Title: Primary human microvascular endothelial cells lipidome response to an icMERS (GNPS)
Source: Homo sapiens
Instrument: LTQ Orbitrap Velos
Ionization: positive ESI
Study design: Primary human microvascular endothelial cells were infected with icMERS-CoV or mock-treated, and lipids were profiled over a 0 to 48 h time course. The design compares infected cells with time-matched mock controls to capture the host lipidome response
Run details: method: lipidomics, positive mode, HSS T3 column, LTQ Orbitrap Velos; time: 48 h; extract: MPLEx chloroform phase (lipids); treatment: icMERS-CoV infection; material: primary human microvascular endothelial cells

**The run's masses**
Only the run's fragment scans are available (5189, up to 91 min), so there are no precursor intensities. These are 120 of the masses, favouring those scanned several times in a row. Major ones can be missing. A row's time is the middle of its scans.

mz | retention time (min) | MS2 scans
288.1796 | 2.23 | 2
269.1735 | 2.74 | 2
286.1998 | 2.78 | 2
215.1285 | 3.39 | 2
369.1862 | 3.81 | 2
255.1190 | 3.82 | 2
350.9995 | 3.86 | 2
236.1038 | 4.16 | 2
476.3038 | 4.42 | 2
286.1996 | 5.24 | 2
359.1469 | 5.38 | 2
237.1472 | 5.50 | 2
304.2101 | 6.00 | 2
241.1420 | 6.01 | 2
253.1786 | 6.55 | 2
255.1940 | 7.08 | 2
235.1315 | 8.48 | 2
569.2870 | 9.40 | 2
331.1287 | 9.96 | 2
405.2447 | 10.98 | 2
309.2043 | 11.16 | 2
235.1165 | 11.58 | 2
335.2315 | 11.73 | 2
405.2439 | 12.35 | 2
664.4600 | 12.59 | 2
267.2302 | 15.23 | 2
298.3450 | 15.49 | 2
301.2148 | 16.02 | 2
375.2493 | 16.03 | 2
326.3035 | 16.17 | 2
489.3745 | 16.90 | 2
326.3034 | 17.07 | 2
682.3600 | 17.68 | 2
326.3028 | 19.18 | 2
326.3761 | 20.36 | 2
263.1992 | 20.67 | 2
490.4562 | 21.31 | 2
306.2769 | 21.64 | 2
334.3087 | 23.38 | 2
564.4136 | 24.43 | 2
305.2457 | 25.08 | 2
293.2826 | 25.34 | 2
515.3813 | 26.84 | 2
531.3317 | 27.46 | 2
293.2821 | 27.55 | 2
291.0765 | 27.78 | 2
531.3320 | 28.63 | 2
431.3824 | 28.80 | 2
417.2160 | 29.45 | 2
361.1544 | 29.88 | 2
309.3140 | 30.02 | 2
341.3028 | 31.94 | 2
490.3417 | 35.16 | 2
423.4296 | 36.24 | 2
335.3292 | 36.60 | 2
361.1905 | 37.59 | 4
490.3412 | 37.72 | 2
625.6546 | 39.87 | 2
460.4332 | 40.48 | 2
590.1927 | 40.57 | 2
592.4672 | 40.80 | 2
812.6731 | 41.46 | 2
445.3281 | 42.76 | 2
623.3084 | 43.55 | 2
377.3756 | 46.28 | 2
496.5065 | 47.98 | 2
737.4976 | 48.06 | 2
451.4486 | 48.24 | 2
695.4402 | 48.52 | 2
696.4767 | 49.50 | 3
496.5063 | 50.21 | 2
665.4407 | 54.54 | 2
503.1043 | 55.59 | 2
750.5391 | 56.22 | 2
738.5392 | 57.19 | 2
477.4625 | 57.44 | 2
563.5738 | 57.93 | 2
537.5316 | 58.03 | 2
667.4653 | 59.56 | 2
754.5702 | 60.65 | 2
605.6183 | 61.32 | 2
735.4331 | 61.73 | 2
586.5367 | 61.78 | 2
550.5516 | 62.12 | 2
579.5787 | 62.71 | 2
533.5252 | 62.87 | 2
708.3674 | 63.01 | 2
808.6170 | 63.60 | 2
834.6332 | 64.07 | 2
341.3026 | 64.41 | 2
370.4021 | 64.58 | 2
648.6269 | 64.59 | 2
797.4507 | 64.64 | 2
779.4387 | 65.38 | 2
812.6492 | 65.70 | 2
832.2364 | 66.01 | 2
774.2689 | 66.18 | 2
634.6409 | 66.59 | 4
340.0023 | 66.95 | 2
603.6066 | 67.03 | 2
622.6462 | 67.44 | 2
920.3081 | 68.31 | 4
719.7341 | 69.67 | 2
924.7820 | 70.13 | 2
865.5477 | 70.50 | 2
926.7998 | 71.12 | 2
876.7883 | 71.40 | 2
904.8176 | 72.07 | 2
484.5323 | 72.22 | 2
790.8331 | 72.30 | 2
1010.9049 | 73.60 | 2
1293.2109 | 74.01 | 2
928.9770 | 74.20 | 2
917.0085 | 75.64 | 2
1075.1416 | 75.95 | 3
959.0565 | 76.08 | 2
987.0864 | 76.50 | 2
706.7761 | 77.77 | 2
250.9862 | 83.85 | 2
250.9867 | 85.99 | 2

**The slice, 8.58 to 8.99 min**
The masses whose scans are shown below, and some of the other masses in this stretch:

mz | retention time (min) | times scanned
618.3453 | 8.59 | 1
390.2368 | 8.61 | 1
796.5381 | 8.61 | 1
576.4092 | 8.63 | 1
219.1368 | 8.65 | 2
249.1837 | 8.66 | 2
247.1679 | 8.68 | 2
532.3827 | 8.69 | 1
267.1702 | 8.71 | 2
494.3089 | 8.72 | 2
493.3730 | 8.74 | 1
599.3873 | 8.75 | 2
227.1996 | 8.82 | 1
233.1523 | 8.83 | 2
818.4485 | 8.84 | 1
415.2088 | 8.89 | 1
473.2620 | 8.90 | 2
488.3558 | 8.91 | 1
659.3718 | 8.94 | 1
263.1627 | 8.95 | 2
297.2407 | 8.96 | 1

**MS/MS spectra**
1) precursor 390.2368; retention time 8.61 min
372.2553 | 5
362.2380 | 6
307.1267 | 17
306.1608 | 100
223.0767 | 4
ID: Candidate ion formulas, none certain: C21H32N3O4+ 0.11.

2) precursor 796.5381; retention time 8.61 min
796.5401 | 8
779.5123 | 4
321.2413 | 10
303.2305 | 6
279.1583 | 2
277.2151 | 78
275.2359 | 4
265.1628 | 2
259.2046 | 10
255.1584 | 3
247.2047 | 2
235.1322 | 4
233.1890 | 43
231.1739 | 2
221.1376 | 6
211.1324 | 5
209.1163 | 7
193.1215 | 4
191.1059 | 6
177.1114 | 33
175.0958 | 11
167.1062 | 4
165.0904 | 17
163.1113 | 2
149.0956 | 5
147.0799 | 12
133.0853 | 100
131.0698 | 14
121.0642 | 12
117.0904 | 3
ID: C40H78NO14+; most likely C40H74O14 as [M+NH4]+. No structure assigned. Confidence 0.92.
Possible structures for C40H74O14 [M+NH4]+ (probability): Triton X-100.13, CC(C)(C)CC(C)(C)c1ccc(OCCOCCOCCOCCOCCOCCOCCOCCOCCOCCOCCOCCOCCO)cc1: 0.46; CCCCCCCCc1ccc(OCCOCCOCCOCCOCCOCCOCCOCCOCCOCCOCCOCCOCCO)cc1: 0.13; not listed: 0.41

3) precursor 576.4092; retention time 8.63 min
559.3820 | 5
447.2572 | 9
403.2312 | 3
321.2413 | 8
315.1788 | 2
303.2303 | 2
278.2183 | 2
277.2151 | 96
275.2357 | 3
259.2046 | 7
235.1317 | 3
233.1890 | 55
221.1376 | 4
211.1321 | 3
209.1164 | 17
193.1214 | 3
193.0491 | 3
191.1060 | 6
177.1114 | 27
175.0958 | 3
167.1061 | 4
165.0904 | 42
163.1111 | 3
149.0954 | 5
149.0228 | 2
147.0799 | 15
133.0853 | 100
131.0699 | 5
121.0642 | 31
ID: Tentatively Anapoe-X-114, CC(C)(C)CC(C)(C)c1ccc(OCCOCCOCCOCCOCCOCCOCCOCCO)cc1 (C30H54O9, [M+NH4]+). Confidence 0.61.
Possible structures for C30H54O9 [M+NH4]+ (probability): Anapoe-X-114, CC(C)(C)CC(C)(C)c1ccc(OCCOCCOCCOCCOCCOCCOCCOCCO)cc1: 0.61; not listed: 0.39

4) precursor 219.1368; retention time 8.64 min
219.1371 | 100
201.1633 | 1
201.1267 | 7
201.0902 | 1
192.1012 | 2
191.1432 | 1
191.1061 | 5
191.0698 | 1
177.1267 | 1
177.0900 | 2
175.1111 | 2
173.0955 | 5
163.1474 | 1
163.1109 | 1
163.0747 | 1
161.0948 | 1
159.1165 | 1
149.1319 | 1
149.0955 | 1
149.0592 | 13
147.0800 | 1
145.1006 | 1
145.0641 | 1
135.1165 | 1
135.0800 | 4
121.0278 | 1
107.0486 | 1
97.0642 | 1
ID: The ion is C14H19O2+. Confidence 1.00.

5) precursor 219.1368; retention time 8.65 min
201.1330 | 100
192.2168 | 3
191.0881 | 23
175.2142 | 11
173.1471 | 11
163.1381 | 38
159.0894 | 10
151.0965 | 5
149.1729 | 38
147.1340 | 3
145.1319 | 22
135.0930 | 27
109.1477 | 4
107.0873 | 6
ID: The ion is C14H19O2+. This scan alone may not settle the call. Some main peaks are unassigned, so the spectrum may be mixed.

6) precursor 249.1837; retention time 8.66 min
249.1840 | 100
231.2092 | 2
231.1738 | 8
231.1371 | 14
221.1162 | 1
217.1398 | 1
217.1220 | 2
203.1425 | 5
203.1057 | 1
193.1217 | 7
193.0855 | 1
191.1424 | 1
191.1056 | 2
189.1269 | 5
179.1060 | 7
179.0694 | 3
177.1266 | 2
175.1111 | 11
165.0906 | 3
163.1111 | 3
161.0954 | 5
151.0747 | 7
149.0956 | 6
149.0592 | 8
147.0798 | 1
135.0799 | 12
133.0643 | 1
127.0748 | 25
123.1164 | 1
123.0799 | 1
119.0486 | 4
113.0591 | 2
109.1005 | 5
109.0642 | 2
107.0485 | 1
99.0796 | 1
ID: C16H25O2+; most likely C16H24O2 as [M+H]+. No structure assigned. Confidence 0.94.

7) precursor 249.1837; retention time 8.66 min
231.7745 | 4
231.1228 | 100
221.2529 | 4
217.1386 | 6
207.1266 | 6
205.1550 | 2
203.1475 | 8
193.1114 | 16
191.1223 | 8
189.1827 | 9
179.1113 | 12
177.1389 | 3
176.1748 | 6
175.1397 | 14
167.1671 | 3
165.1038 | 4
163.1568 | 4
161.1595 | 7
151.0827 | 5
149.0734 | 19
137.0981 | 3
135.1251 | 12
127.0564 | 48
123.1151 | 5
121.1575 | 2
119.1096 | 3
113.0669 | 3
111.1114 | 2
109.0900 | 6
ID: The ion is C16H25O2+. This scan alone may not settle the call. Some main peaks are unassigned, so the spectrum may be mixed.

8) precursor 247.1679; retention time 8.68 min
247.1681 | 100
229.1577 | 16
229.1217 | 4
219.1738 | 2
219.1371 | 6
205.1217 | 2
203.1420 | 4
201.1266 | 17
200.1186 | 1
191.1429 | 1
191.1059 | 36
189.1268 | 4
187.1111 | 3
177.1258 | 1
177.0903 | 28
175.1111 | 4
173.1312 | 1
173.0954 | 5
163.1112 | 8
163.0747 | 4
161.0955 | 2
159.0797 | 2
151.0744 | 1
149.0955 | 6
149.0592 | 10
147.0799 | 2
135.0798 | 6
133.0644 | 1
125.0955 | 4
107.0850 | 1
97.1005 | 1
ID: The ion is C16H23O2+. Confidence 1.00.

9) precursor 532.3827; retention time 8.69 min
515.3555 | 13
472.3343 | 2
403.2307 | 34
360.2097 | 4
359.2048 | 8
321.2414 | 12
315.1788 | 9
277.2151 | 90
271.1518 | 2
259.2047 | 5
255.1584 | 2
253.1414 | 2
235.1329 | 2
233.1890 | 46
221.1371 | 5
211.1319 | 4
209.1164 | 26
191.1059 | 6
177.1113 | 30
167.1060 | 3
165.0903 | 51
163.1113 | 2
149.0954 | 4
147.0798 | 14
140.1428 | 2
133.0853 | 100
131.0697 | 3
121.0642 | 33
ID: [M+NH4]+ of C28H50O8, probably CC(C)(C)CC(C)(C)c1ccc(OCCOCCOCCOCCOCCOCCOCCO)cc1. Confidence 0.74. Likely class: Benzene and substituted derivatives.
Possible structures for C28H50O8 [M+NH4]+ (probability): CC(C)(C)CC(C)(C)c1ccc(OCCOCCOCCOCCOCCOCCOCCO)cc1: 0.74; not listed: 0.26

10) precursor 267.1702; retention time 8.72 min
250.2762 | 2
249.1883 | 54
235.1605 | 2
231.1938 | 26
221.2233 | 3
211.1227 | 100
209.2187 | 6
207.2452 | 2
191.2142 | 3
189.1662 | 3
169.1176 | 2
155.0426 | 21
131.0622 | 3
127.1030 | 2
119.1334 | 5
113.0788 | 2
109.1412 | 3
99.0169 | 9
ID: Ion formula probably C12H28O4P+. Some main peaks are unassigned, so the spectrum may be mixed.

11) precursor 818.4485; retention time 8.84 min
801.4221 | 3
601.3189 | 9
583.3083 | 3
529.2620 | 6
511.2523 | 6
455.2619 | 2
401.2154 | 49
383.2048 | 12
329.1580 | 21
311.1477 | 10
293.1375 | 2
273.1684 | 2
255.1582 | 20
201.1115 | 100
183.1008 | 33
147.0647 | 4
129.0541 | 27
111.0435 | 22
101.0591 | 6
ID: Tentatively O=C1CCCCC(=O)OCCCCOC(=O)CCCCC(=O)OCCCCOC(=O)CCCCC(=O)OCCCCOC(=O)CCCCC(=O)OCCCCO1 (C40H64O16, [M+NH4]+). Confidence 0.61.
Possible structures for C40H64O16 [M+NH4]+ (probability): O=C1CCCCC(=O)OCCCCOC(=O)CCCCC(=O)OCCCCOC(=O)CCCCC(=O)OCCCCOC(=O)CCCCC(=O)OCCCCO1: 0.61; not listed: 0.39

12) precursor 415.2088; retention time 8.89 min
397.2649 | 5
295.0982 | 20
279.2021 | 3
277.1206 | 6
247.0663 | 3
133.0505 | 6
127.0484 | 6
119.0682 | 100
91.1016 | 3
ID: Ion formula probably C24H31O6+. This scan alone may not settle the call. Some main peaks are unassigned, so the spectrum may be mixed.

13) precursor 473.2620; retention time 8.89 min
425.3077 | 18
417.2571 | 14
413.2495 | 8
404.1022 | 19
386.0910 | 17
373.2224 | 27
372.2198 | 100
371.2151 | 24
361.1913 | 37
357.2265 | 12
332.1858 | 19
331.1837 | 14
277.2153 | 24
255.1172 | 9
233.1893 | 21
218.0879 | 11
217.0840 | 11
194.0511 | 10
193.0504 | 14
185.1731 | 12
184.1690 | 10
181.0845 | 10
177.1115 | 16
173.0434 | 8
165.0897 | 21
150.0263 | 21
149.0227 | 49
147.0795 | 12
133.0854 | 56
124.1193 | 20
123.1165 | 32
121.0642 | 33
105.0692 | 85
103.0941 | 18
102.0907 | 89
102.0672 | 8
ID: By mass alone: 133.0854 C6H13O3+, 123.1165 C9H15+, 121.0642 C8H9O+, 105.0692 C8H9+.

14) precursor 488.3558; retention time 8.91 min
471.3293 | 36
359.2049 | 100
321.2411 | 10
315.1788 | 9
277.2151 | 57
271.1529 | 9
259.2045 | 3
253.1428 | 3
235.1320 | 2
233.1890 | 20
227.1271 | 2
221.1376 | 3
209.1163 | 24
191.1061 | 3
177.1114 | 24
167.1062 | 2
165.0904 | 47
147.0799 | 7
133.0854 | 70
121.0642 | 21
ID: [M+NH4]+ of C26H46O7, probably CC(C)(C)CC(C)(C)c1ccc(OCCOCCOCCOCCOCCOCCO)cc1. Confidence 0.73.
Possible structures for C26H46O7 [M+NH4]+ (probability): CC(C)(C)CC(C)(C)c1ccc(OCCOCCOCCOCCOCCOCCO)cc1: 0.73; not listed: 0.27

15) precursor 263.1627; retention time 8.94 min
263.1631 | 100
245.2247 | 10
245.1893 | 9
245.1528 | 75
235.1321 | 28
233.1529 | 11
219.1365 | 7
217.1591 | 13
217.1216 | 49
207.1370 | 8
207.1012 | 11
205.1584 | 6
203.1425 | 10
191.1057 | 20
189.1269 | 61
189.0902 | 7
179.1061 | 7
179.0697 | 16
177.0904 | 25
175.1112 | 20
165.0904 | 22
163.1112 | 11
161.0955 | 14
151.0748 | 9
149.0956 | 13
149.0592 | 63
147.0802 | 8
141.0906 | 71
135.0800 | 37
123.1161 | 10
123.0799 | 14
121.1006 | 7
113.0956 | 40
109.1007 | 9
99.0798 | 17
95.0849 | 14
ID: The ion is C16H23O3+. Confidence 1.00.

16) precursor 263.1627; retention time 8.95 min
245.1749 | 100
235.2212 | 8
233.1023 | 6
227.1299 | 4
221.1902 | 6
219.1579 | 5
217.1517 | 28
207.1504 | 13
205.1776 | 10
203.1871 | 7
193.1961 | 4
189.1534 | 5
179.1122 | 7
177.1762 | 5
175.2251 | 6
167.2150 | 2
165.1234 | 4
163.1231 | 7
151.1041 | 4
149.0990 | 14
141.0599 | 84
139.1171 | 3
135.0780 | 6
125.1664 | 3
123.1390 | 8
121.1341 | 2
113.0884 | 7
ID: The ion is C16H23O3+. This scan alone may not settle the call. Some main peaks are unassigned, so the spectrum may be mixed.

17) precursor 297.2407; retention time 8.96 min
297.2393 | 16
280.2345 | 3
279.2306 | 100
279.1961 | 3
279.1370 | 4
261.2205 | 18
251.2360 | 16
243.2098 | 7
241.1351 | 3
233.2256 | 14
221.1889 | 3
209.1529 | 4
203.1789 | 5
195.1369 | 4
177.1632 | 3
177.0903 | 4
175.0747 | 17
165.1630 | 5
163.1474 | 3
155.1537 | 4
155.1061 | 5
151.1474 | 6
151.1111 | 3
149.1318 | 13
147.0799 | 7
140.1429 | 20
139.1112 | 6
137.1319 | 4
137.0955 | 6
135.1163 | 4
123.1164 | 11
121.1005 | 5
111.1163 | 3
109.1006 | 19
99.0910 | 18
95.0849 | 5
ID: The ion is C18H33O3+. Confidence 0.99.

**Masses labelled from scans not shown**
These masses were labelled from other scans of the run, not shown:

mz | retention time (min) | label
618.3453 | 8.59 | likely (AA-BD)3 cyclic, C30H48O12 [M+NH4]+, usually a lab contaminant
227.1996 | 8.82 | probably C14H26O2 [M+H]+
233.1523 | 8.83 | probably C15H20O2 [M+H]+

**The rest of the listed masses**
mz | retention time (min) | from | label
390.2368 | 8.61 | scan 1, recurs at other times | unassigned (perhaps background, or a peak's tail)
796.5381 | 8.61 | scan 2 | probably C40H74O14 [M+NH4]+
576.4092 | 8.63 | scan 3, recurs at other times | tentatively Anapoe-X-114, C30H54O9 [M+NH4]+, usually a lab contaminant (perhaps background, or a peak's tail)
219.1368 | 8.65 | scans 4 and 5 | C14H19O2+
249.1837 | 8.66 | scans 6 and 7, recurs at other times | probably C16H24O2 [M+H]+ (perhaps background, or a peak's tail)
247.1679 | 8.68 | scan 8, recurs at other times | C16H23O2+ (perhaps background, or a peak's tail)
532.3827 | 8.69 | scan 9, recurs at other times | likely CC(C)(C)CC(C)(C)c1ccc(OCCOCCOCCOCCOCCOCCOCCO)cc1, C28H50O8 [M+NH4]+, usually a lab contaminant (perhaps background, or a peak's tail)
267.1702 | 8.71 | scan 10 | tentatively C12H28O4P+ (the spectrum may be mixed)
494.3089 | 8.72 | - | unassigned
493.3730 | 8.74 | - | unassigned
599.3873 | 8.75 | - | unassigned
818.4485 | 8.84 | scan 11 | tentatively O=C1CCCCC(=O)OCCCCOC(=O)CCCCC(=O)OCCCCOC(=O)CCCCC(=O)OCCCCOC(=O)CCCCC(=O)OCCCCO1, C40H64O16 [M+NH4]+, usually a lab contaminant
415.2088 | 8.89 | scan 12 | tentatively C24H31O6+ (the spectrum may be mixed)
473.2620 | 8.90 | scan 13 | unassigned
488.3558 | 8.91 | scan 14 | likely CC(C)(C)CC(C)(C)c1ccc(OCCOCCOCCOCCOCCOCCO)cc1, C26H46O7 [M+NH4]+, usually a lab contaminant
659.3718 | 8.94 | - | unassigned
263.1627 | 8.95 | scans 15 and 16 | C16H23O3+
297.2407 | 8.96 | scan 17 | C18H33O3+